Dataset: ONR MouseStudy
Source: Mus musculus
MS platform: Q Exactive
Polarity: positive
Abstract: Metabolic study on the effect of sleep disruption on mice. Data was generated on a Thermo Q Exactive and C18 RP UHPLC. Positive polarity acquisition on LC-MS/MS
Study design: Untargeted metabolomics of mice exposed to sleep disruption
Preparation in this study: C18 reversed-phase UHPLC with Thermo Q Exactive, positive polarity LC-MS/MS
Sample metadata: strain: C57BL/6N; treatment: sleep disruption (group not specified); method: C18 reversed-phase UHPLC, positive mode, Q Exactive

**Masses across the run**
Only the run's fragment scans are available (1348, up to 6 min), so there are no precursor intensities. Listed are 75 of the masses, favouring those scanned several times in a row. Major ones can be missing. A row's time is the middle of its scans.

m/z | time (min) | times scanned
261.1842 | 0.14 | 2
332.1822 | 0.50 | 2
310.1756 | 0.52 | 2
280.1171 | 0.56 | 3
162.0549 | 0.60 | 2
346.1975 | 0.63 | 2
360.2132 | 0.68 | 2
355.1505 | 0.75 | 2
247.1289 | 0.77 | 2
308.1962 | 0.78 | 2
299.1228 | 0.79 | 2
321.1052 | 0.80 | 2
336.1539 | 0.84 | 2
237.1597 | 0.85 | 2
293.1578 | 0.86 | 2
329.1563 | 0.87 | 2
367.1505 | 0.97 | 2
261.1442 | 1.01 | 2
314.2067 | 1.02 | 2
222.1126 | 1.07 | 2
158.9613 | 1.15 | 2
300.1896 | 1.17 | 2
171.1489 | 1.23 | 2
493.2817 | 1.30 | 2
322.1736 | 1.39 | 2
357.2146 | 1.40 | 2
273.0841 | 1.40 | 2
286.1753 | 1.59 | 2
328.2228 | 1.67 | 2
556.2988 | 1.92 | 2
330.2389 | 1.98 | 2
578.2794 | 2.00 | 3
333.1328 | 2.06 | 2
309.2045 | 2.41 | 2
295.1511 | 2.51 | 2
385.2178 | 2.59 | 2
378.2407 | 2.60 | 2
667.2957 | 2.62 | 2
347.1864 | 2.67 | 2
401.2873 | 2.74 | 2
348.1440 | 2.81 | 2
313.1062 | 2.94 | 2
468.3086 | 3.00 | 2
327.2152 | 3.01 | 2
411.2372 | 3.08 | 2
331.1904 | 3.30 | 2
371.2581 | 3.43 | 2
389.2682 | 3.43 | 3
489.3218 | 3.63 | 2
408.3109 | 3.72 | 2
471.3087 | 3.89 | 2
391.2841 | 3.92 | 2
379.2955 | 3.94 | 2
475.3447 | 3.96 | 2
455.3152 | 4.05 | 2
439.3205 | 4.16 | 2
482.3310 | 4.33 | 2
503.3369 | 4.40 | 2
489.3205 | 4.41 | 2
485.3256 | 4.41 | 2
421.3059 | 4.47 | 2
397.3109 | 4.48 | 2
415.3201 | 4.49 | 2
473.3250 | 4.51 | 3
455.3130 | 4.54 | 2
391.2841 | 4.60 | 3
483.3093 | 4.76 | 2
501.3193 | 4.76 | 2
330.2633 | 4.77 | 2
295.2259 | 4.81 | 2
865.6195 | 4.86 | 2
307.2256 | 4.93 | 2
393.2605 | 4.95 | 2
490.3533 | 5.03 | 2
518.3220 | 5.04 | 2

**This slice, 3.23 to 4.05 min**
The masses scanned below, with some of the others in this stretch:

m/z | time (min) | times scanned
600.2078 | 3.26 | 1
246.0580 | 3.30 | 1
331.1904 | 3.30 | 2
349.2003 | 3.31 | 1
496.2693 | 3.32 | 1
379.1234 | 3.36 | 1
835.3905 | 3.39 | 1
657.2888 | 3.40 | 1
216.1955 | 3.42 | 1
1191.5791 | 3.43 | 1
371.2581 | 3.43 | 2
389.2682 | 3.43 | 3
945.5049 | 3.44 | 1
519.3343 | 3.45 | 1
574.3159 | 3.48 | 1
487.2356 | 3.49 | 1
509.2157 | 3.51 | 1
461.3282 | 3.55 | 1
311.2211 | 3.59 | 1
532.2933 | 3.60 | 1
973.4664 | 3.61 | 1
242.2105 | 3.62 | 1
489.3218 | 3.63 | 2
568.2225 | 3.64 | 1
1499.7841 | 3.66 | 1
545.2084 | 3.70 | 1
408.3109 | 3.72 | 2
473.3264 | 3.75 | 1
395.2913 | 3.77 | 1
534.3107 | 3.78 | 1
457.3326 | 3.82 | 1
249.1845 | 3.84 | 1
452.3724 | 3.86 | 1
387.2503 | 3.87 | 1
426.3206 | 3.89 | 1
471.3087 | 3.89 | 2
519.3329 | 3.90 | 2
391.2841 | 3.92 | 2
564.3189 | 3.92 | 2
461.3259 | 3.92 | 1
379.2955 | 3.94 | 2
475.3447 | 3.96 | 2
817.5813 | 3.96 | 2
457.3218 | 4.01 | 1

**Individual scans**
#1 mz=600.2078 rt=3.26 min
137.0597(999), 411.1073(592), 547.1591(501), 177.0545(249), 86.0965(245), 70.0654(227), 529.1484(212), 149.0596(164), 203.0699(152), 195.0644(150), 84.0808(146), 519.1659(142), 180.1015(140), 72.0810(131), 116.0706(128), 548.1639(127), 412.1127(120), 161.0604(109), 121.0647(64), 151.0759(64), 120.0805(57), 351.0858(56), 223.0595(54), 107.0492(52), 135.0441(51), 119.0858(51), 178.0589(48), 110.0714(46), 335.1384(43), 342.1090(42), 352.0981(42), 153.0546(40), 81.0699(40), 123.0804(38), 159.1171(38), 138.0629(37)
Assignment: Ion formula C30H34NO12+; adduct and structure open. (p = 0.94).
Peak assignments:
- 107.0492 = C7H7O+
- 119.0858 = C9H11+
- 121.0647 = C8H9O+
- 135.0441 = C8H7O2+
- 137.0597 = C8H9O2+
- 149.0596 = C9H9O2+
- 151.0759 = C9H11O2+
- 153.0546 = C8H9O3+
- 161.0604 = C10H9O2+
- 177.0545 = C10H9O3+
- 180.1015 = C10H14NO2+
- 195.0644 = C10H11O4+
- 203.0699 = C12H11O3+
- 223.0595 = C11H11O5+
- 351.0858 = C20H15O6+
- 411.1073 = C22H19O8+
- 519.1659 = C29H27O9+
- 529.1484 = C30H25O9+
- 547.1591 = C30H27O10+ (loss of 2 H2O + NH3)

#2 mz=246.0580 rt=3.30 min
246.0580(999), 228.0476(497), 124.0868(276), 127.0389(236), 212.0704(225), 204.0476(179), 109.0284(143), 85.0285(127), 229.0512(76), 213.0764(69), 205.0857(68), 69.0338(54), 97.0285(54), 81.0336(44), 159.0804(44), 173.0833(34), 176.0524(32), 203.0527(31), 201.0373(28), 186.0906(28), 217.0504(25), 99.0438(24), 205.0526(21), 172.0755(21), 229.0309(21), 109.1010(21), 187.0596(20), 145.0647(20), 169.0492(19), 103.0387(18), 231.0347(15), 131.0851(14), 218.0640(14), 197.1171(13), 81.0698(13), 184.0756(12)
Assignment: Ion C13H12NO2S+, likely [M+H]+ of C13H11NO2S; structure open. (p = 0.93).
Peak assignments:
- 69.0338 = C4H5O+
- 81.0336 = C5H5O+
- 85.0285 = C4H5O2+
- 97.0285 = C5H5O2+
- 99.0438 = C5H7O2+
- 109.0284 = C6H5O2+
- 145.0647 = C10H9O+
- 159.0804 = C11H11O+ (loss of C2HNOS)
- 172.0755 = C11H10NO+ (loss of C2H2OS)
- 176.0524 = C10H10NS+ (loss of C3H2O2)
- 186.0906 = C12H12NO+ (loss of COS)
- 201.0373 = C12H9OS+ (loss of CH3NO)
- 203.0527 = C12H11OS+ (loss of HNCO)
- 204.0476 = C11H10NOS+ (loss of C2H2O)
- 212.0704 = C13H10NO2+ (loss of H2S)
- 228.0476 = C13H10NOS+ (loss of H2O)
- 229.0309 = C13H9O2S+ (loss of NH3)
- 246.0580 = C13H12NO2S+ (precursor)

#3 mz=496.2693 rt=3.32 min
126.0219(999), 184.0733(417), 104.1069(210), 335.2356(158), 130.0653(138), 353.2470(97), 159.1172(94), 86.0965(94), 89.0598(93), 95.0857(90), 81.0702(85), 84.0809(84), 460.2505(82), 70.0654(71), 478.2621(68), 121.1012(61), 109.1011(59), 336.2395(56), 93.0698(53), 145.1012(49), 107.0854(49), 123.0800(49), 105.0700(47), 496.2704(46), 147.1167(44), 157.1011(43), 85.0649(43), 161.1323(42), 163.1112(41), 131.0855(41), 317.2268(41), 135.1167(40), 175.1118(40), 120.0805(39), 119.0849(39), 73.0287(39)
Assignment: [M+H]+ of C26H41NO6S; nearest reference CC(CCC(=O)NCCS(=O)(=O)O)C1CCC2C3C=CC4CC(=O)CCC4(C)C3CC(O)C12C, or a close isomer.
Peak assignments:
- 70.0654 = C4H8N+
- 81.0702 = C6H9+
- 85.0649 = C5H9O+
- 86.0965 = C5H12N+
- 93.0698 = C7H9+
- 95.0857 = C7H11+
- 105.0700 = C8H9+
- 107.0854 = C8H11+
- 109.1011 = C8H13+
- 119.0849 = C9H11+
- 123.0800 = C8H11O+
- 126.0219 = C2H8NO3S+
- 145.1012 = C11H13+
- 147.1167 = C11H15+
- 157.1011 = C12H13+
- 159.1172 = C12H15+
- 175.1118 = C12H15O+
- 317.2268 = C24H29+
- 335.2356 = C24H31O+
- 353.2470 = C24H33O2+
- 460.2505 = C26H38NO4S+ (loss of 2 H2O)
- 478.2621 = C26H40NO5S+ (loss of H2O)
- 496.2704 = C26H42NO6S+ (precursor)

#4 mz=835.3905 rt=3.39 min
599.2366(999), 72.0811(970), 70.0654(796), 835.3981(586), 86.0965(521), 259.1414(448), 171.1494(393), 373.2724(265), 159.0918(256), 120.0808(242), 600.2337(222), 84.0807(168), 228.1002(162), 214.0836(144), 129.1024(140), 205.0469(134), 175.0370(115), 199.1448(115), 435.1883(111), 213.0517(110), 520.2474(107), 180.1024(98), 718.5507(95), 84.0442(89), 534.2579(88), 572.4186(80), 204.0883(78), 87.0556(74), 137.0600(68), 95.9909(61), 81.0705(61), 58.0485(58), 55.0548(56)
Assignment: By mass alone: 159.0918 C10H11N2+, 129.1024 C6H13N2O+, 120.0808 C8H10N+, 87.0556 C3H7N2O+, 86.0965 C5H12N+, 84.0807 C5H10N+, 84.0442 C4H6NO+, 81.0705 C6H9+, 72.0811 C4H10N+, 70.0654 C4H8N+, 55.0548 C4H7+. Often a marker: 159.0918 (tryptophan immonium), 120.0808 (phenylalanine immonium), 86.0965 (leucine or isoleucine immonium); isomers are possible. Formula: undetermined. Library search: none.

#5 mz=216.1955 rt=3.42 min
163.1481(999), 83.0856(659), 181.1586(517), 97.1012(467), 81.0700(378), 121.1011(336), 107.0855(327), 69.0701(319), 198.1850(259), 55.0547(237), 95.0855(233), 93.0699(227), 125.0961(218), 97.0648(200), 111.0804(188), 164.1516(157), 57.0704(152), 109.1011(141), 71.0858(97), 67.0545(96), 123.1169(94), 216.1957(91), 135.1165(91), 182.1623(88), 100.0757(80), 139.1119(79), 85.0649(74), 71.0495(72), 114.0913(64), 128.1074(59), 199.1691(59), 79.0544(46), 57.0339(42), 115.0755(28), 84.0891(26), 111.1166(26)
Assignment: Ion formula C12H26NO2+; adduct and structure open. (p = 1.00). Class: Fatty Acyls.
Peak assignments:
- 55.0547 = C4H7+
- 57.0339 = C3H5O+
- 57.0704 = C4H9+
- 67.0545 = C5H7+
- 69.0701 = C5H9+
- 71.0495 = C4H7O+
- 71.0858 = C5H11+
- 79.0544 = C6H7+
- 81.0700 = C6H9+
- 83.0856 = C6H11+
- 85.0649 = C5H9O+
- 93.0699 = C7H9+
- 95.0855 = C7H11+
- 97.0648 = C6H9O+
- 97.1012 = C7H13+
- 100.0757 = C5H10NO+
- 107.0855 = C8H11+
- 109.1011 = C8H13+
- 111.0804 = C7H11O+
- 114.0913 = C6H12NO+
- 123.1169 = C9H15+
- 128.1074 = C7H14NO+ (loss of C5H12O)
- 135.1165 = C10H15+
- 139.1119 = C9H15O+
- 163.1481 = C12H19+ (loss of 2 H2O + NH3)
- 181.1586 = C12H21O+ (loss of H2O + NH3)
- 198.1850 = C12H24NO+ (loss of H2O)
- 199.1691 = C12H23O2+ (loss of NH3)
- 216.1957 = C12H26NO2+ (precursor)

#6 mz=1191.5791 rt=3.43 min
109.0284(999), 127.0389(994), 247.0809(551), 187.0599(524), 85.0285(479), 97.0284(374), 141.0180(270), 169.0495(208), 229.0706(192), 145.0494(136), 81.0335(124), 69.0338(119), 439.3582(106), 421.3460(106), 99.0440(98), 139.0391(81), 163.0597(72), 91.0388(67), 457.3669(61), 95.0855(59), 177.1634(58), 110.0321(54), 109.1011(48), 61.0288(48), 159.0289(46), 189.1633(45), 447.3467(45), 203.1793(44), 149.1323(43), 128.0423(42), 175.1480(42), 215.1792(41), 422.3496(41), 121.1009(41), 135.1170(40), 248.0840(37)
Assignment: Ion formula C57H91O26+; adduct and structure open. (p = 0.98). Class: Organooxygen compounds.
Peak assignments:
- 61.0288 = C2H5O2+
- 69.0338 = C4H5O+
- 81.0335 = C5H5O+
- 85.0285 = C4H5O2+
- 91.0388 = C3H7O3+
- 95.0855 = C7H11+
- 97.0284 = C5H5O2+
- 99.0440 = C5H7O2+
- 109.0284 = C6H5O2+
- 109.1011 = C8H13+
- 127.0389 = C6H7O3+
- 135.1170 = C10H15+
- 139.0391 = C7H7O3+
- 141.0180 = C6H5O4+
- 145.0494 = C6H9O4+
- 149.1323 = C11H17+
- 159.0289 = C6H7O5+
- 163.0597 = C6H11O5+
- 169.0495 = C8H9O4+
- 175.1480 = C13H19+
- 177.1634 = C13H21+
- 187.0599 = C8H11O5+
- 189.1633 = C14H21+
- 203.1793 = C15H23+
- 215.1792 = C16H23+
- 229.0706 = C10H13O6+
- 247.0809 = C10H15O7+
- 421.3460 = C30H45O+
- 439.3582 = C30H47O2+
- 447.3467 = C28H47O4+
- 457.3669 = C30H49O3+

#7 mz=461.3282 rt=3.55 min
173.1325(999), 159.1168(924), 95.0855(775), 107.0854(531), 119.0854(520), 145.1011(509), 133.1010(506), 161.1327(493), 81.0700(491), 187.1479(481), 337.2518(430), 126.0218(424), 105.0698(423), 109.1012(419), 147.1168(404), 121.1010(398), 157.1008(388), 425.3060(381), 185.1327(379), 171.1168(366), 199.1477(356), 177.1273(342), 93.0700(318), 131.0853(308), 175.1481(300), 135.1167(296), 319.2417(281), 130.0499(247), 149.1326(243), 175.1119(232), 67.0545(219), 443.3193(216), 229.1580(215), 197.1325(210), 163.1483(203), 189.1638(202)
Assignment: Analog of 3a,7k-chenodeoxy-cholic-acid (CC(CCC(=O)O)C1CCC2C3C(=O)CC4CC(O)CCC4(C)C3CCC12C); mass difference +70.0419, +C4H6O. Ion C28H45O5+, neutral C28H44O5. The scaffold is a hypothesis.
Peak assignments:
- 67.0545 = C5H7+
- 81.0700 = C6H9+
- 93.0700 = C7H9+
- 95.0855 = C7H11+
- 105.0698 = C8H9+
- 107.0854 = C8H11+
- 109.1012 = C8H13+
- 119.0854 = C9H11+
- 131.0853 = C10H11+
- 135.1167 = C10H15+
- 145.1011 = C11H13+
- 147.1168 = C11H15+
- 149.1326 = C11H17+
- 157.1008 = C12H13+
- 159.1168 = C12H15+
- 161.1327 = C12H17+
- 171.1168 = C13H15+
- 173.1325 = C13H17+
- 175.1119 = C12H15O+
- 175.1481 = C13H19+
- 177.1273 = C12H17O+
- 185.1327 = C14H17+
- 187.1479 = C14H19+
- 199.1477 = C15H19+
- 229.1580 = C16H21O+
- 425.3060 = C28H41O3+ (loss of 2 H2O)

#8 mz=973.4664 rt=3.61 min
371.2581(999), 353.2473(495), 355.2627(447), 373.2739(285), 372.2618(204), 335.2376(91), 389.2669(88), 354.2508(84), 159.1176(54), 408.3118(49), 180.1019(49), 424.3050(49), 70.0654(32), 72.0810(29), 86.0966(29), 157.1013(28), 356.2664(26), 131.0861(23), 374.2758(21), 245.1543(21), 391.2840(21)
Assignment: Ion formula C48H77O16S2+; adduct and structure open. (p = 0.95). Class: Steroids and steroid derivatives. This ion alone may not settle the call.
Peak assignments:
- 159.1176 = C12H15+
- 335.2376 = C24H31O+
- 353.2473 = C24H33O2+
- 355.2627 = C24H35O2+
- 371.2581 = C24H35O3+
- 373.2739 = C24H37O3+
- 389.2669 = C24H37O4+

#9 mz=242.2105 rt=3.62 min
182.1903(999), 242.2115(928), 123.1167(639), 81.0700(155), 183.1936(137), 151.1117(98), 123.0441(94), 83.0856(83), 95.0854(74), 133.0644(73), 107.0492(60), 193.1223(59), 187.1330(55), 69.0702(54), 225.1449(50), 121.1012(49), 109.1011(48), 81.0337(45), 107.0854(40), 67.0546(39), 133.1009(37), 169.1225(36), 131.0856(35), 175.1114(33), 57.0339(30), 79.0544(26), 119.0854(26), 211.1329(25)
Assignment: Ion C14H28NO2+, likely [M+H]+ of C14H27NO2; structure open. (p = 0.89).
Peak assignments:
- 69.0702 = C5H9+
- 81.0337 = C5H5O+
- 81.0700 = C6H9+
- 83.0856 = C6H11+
- 95.0854 = C7H11+
- 107.0492 = C7H7O+
- 107.0854 = C8H11+
- 109.1011 = C8H13+
- 123.1167 = C9H15+
- 182.1903 = C12H24N+ (loss of C2H4O2)
- 242.2115 = C14H28NO2+ (precursor)

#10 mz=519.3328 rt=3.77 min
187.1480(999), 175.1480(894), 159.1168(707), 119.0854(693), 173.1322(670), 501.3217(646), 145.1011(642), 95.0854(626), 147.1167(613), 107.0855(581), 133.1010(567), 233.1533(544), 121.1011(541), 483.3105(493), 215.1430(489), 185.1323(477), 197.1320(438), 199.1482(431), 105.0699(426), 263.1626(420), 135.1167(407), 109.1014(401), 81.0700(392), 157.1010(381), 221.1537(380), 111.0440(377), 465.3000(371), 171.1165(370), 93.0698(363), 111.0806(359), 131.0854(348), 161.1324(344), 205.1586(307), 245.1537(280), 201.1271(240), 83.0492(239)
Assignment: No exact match. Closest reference: Arjungenin, CC1(C)CCC2(C(=O)O)CCC3(C)C(=CCC4C5(C)CC(O)C(O)C(C)(CO)C5CCC43C)C2C1O ([M+H-H2O]+ 487.3418), shifted by +31.9898 (+O2). That gives C30H47O7+. Treat the relationship as a lead only.
Peak assignments:
- 93.0698 = C7H9+
- 95.0854 = C7H11+
- 105.0699 = C8H9+
- 109.1014 = C8H13+
- 119.0854 = C9H11+
- 131.0854 = C10H11+
- 135.1167 = C10H15+
- 145.1011 = C11H13+
- 147.1167 = C11H15+
- 157.1010 = C12H13+
- 159.1168 = C12H15+
- 161.1324 = C12H17+
- 171.1165 = C13H15+
- 173.1322 = C13H17+
- 175.1480 = C13H19+
- 185.1323 = C14H17+
- 187.1480 = C14H19+
- 197.1320 = C15H17+
- 199.1482 = C15H19+
- 201.1271 = C14H17O+
- 205.1586 = C14H21O+
- 221.1537 = C14H21O2+
- 233.1533 = C15H21O2+
- 465.3000 = C30H41O4+ (loss of 3 H2O)
- 483.3105 = C30H43O5+ (loss of 2 H2O)
- 501.3217 = C30H45O6+ (loss of H2O)

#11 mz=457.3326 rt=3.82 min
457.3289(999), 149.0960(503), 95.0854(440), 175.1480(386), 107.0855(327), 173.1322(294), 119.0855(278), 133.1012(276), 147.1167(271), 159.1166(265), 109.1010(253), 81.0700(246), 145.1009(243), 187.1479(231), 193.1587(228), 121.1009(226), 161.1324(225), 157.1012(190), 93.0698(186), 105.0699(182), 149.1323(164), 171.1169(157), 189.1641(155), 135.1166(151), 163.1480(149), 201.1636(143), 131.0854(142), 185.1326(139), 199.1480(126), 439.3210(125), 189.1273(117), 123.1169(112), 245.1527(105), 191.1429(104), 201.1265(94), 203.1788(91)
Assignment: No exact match. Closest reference: a known compound, CC(C(O)C=CC(C)(C)O)C1CCC2(C)C3C(=O)C=C4C(CCC(O)C4(C)C)C3(C)CCC12C ([M+H]+ 473.3625), shifted by -16.0313 (-CH4). Formula C29H44O4, [M+H]+. The scaffold is a hypothesis.
Peak assignments:
- 81.0700 = C6H9+
- 93.0698 = C7H9+
- 95.0854 = C7H11+
- 105.0699 = C8H9+
- 107.0855 = C8H11+
- 109.1010 = C8H13+
- 119.0855 = C9H11+
- 123.1169 = C9H15+
- 131.0854 = C10H11+
- 135.1166 = C10H15+
- 145.1009 = C11H13+
- 147.1167 = C11H15+
- 149.0960 = C10H13O+
- 149.1323 = C11H17+
- 157.1012 = C12H13+
- 159.1166 = C12H15+
- 161.1324 = C12H17+
- 163.1480 = C12H19+
- 171.1169 = C13H15+
- 173.1322 = C13H17+
- 175.1480 = C13H19+
- 185.1326 = C14H17+
- 187.1479 = C14H19+
- 189.1273 = C13H17O+
- 189.1641 = C14H21+
- 193.1587 = C13H21O+
- 199.1480 = C15H19+
- 201.1265 = C14H17O+
- 201.1636 = C15H21+
- 457.3289 = C29H45O4+ (precursor)

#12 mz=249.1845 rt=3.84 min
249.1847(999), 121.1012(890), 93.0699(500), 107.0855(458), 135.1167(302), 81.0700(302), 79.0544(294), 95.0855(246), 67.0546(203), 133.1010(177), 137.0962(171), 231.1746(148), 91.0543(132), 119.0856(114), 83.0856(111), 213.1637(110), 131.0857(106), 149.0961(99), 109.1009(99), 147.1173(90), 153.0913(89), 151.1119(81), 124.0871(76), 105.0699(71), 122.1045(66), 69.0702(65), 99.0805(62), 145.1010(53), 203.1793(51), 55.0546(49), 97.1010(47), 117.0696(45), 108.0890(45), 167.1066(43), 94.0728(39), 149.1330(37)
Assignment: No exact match. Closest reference: FA 18:3;O ([M+H-H2O]+ 277.2162), shifted by -28.0313 (-C2H4). Ion formula C16H25O2+. Treat the relationship as a lead only.
Peak assignments:
- 55.0546 = C4H7+
- 67.0546 = C5H7+
- 69.0702 = C5H9+
- 79.0544 = C6H7+
- 81.0700 = C6H9+
- 83.0856 = C6H11+
- 91.0543 = C7H7+
- 93.0699 = C7H9+
- 95.0855 = C7H11+
- 97.1010 = C7H13+
- 105.0699 = C8H9+
- 107.0855 = C8H11+
- 109.1009 = C8H13+
- 117.0696 = C9H9+
- 119.0856 = C9H11+
- 131.0857 = C10H11+
- 135.1167 = C10H15+
- 137.0962 = C9H13O+
- 145.1010 = C11H13+
- 147.1173 = C11H15+
- 149.0961 = C10H13O+
- 149.1330 = C11H17+
- 213.1637 = C16H21+ (loss of 2 H2O)
- 231.1746 = C16H23O+ (loss of H2O)
- 249.1847 = C16H25O2+ (precursor)

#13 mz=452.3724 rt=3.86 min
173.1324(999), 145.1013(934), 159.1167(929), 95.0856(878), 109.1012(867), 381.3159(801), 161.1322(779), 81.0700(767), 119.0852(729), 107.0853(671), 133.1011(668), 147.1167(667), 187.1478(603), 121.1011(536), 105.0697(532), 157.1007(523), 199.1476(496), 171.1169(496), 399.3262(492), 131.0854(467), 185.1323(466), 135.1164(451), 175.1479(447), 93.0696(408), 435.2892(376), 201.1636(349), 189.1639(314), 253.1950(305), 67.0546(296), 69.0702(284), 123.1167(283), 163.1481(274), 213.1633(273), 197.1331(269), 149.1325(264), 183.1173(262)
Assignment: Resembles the [M+NH4]+ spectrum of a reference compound (CCC1C(O)C2C(CC(O)C3(C)C(C(C)CC(C)C(=O)O)CCC23)C2(C)CCC(O)CC12, m/z 468.3684); the precursor differs by -O. Likely C27H46O4, observed as [M+NH4]+. Reads as one oxygen fewer (a deoxy form). Treat the relationship as a lead only.
Peak assignments:
- 67.0546 = C5H7+
- 69.0702 = C5H9+
- 81.0700 = C6H9+
- 93.0696 = C7H9+
- 95.0856 = C7H11+
- 105.0697 = C8H9+
- 107.0853 = C8H11+
- 109.1012 = C8H13+
- 119.0852 = C9H11+
- 123.1167 = C9H15+
- 131.0854 = C10H11+
- 135.1164 = C10H15+
- 145.1013 = C11H13+
- 147.1167 = C11H15+
- 149.1325 = C11H17+
- 157.1007 = C12H13+
- 159.1167 = C12H15+
- 161.1322 = C12H17+
- 163.1481 = C12H19+
- 171.1169 = C13H15+
- 173.1324 = C13H17+
- 175.1479 = C13H19+
- 183.1173 = C14H15+
- 185.1323 = C14H17+
- 187.1478 = C14H19+
- 189.1639 = C14H21+
- 199.1476 = C15H19+
- 201.1636 = C15H21+
- 213.1633 = C16H21+
- 381.3159 = C27H41O+
- 399.3262 = C27H43O2+ (loss of 2 H2O + NH3)

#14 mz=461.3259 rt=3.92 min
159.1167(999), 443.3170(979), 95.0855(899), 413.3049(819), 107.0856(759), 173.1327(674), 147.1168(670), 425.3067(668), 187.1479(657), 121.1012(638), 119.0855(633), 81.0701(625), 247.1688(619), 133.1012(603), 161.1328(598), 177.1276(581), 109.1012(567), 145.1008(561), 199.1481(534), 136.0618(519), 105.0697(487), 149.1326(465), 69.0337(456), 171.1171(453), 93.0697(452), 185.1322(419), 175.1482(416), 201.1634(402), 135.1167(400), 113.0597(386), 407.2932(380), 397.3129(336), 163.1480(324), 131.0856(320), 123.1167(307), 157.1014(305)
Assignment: Ion formula C28H45O5+; adduct and structure open. (p = 0.99).
Peak assignments:
- 69.0337 = C4H5O+
- 81.0701 = C6H9+
- 93.0697 = C7H9+
- 95.0855 = C7H11+
- 105.0697 = C8H9+
- 107.0856 = C8H11+
- 109.1012 = C8H13+
- 113.0597 = C6H9O2+
- 119.0855 = C9H11+
- 123.1167 = C9H15+
- 131.0856 = C10H11+
- 135.1167 = C10H15+
- 145.1008 = C11H13+
- 147.1168 = C11H15+
- 149.1326 = C11H17+
- 157.1014 = C12H13+
- 159.1167 = C12H15+
- 161.1328 = C12H17+
- 163.1480 = C12H19+
- 171.1171 = C13H15+
- 173.1327 = C13H17+
- 175.1482 = C13H19+
- 177.1276 = C12H17O+
- 185.1322 = C14H17+
- 187.1479 = C14H19+
- 199.1481 = C15H19+
- 201.1634 = C15H21+
- 247.1688 = C16H23O2+
- 407.2932 = C28H39O2+ (loss of 3 H2O)
- 413.3049 = C27H41O3+ (loss of CH4O2)
- 425.3067 = C28H41O3+ (loss of 2 H2O)
- 443.3170 = C28H43O4+ (loss of H2O)

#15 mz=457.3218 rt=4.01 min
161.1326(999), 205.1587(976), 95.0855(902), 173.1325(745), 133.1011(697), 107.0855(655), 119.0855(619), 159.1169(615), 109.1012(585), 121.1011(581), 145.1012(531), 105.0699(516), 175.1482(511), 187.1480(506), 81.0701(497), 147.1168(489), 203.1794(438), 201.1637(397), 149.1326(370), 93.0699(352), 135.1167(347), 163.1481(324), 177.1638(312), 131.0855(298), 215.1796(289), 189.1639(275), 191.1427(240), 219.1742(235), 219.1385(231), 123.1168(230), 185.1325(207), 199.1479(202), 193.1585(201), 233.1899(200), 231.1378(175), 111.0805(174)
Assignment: Formula C31H40N2O ([M+H]+), rings plus double bonds: 13. No structure assigned.
Peak assignments:
- 81.0701 = C6H9+
- 93.0699 = C7H9+
- 95.0855 = C7H11+
- 105.0699 = C8H9+
- 107.0855 = C8H11+
- 109.1012 = C8H13+
- 111.0805 = C7H11O+
- 119.0855 = C9H11+
- 123.1168 = C9H15+
- 131.0855 = C10H11+
- 135.1167 = C10H15+
- 145.1012 = C11H13+
- 147.1168 = C11H15+
- 149.1326 = C11H17+
- 159.1169 = C12H15+
- 161.1326 = C12H17+
- 163.1481 = C12H19+
- 173.1325 = C13H17+
- 175.1482 = C13H19+
- 177.1638 = C13H21+
- 185.1325 = C14H17+
- 187.1480 = C14H19+
- 189.1639 = C14H21+
- 191.1427 = C13H19O+
- 193.1585 = C13H21O+
- 199.1479 = C15H19+
- 201.1637 = C15H21+
- 203.1794 = C15H23+
- 205.1587 = C14H21O+
- 215.1796 = C16H23+
- 219.1742 = C15H23O+
- 233.1899 = C16H25O+

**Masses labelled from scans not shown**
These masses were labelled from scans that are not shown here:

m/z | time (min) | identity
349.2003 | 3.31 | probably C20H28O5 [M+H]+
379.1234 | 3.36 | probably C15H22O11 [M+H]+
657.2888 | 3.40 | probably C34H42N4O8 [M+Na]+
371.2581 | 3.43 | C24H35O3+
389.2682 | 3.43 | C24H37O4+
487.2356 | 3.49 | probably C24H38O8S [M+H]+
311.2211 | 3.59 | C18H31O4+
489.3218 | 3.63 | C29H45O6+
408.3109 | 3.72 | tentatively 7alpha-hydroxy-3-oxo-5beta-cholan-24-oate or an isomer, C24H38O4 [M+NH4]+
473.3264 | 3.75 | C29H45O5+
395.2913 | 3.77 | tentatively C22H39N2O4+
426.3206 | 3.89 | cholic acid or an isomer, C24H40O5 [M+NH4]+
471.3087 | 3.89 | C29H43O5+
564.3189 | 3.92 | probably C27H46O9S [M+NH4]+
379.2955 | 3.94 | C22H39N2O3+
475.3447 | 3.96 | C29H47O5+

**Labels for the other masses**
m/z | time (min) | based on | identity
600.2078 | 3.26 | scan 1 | C30H34NO12+
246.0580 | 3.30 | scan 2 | probably C13H11NO2S [M+H]+
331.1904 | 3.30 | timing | probably [M+H-H2O]+ of the molecule that gives 349.2003 (C20H28O5)
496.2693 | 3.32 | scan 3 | tentatively CC(CCC(=O)NCCS(=O)(=O)O)C1CCC2C3C=CC4CC(=O)CCC4(C)C3CC(O)C12C or an isomer, C26H41NO6S [M+H]+
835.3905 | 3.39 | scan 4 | not assigned
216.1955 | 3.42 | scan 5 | C12H26NO2+
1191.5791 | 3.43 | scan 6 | C57H91O26+
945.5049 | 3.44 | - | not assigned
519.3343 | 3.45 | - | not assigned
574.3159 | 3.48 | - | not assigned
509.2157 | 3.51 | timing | probably [M+Na]+ of the molecule that gives 487.2356 (C24H38O8S)
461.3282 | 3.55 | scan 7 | C28H45O5+
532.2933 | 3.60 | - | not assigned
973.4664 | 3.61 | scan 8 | probably C48H77O16S2+
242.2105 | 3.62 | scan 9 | probably C14H27NO2 [M+H]+
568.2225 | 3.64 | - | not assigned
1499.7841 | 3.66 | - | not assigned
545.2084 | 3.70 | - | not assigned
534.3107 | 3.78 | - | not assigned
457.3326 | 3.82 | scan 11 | probably C29H44O4 [M+H]+
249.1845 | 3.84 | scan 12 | C16H25O2+
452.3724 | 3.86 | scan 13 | probably C27H46O4 [M+NH4]+
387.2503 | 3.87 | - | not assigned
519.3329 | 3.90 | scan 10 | C30H47O7+
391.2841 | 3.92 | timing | probably [M+H-H2O]+ of the molecule that gives 426.3206 (cholic acid or an isomer)
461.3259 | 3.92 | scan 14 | C28H45O5+
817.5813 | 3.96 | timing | probably [2M+H]+ of the molecule that gives 426.3206 (cholic acid or an isomer)
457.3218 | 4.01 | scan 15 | probably C31H40N2O [M+H]+

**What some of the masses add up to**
- At 3.31 min, 2 masses probably come from one molecule, C20H28O5: 349.2003 [M+H]+ and 331.1904 [M+H-H2O]+.
- At 3.49 min, 2 masses probably come from one molecule, C24H38O8S: 487.2356 [M+H]+ and 509.2157 [M+Na]+.
- At 3.89 min, 3 masses probably come from one molecule, cholic acid or an isomer (C24H40O5): 426.3206 [M+NH4]+, 391.2841 [M+H-H2O]+ and 817.5813 [2M+H]+.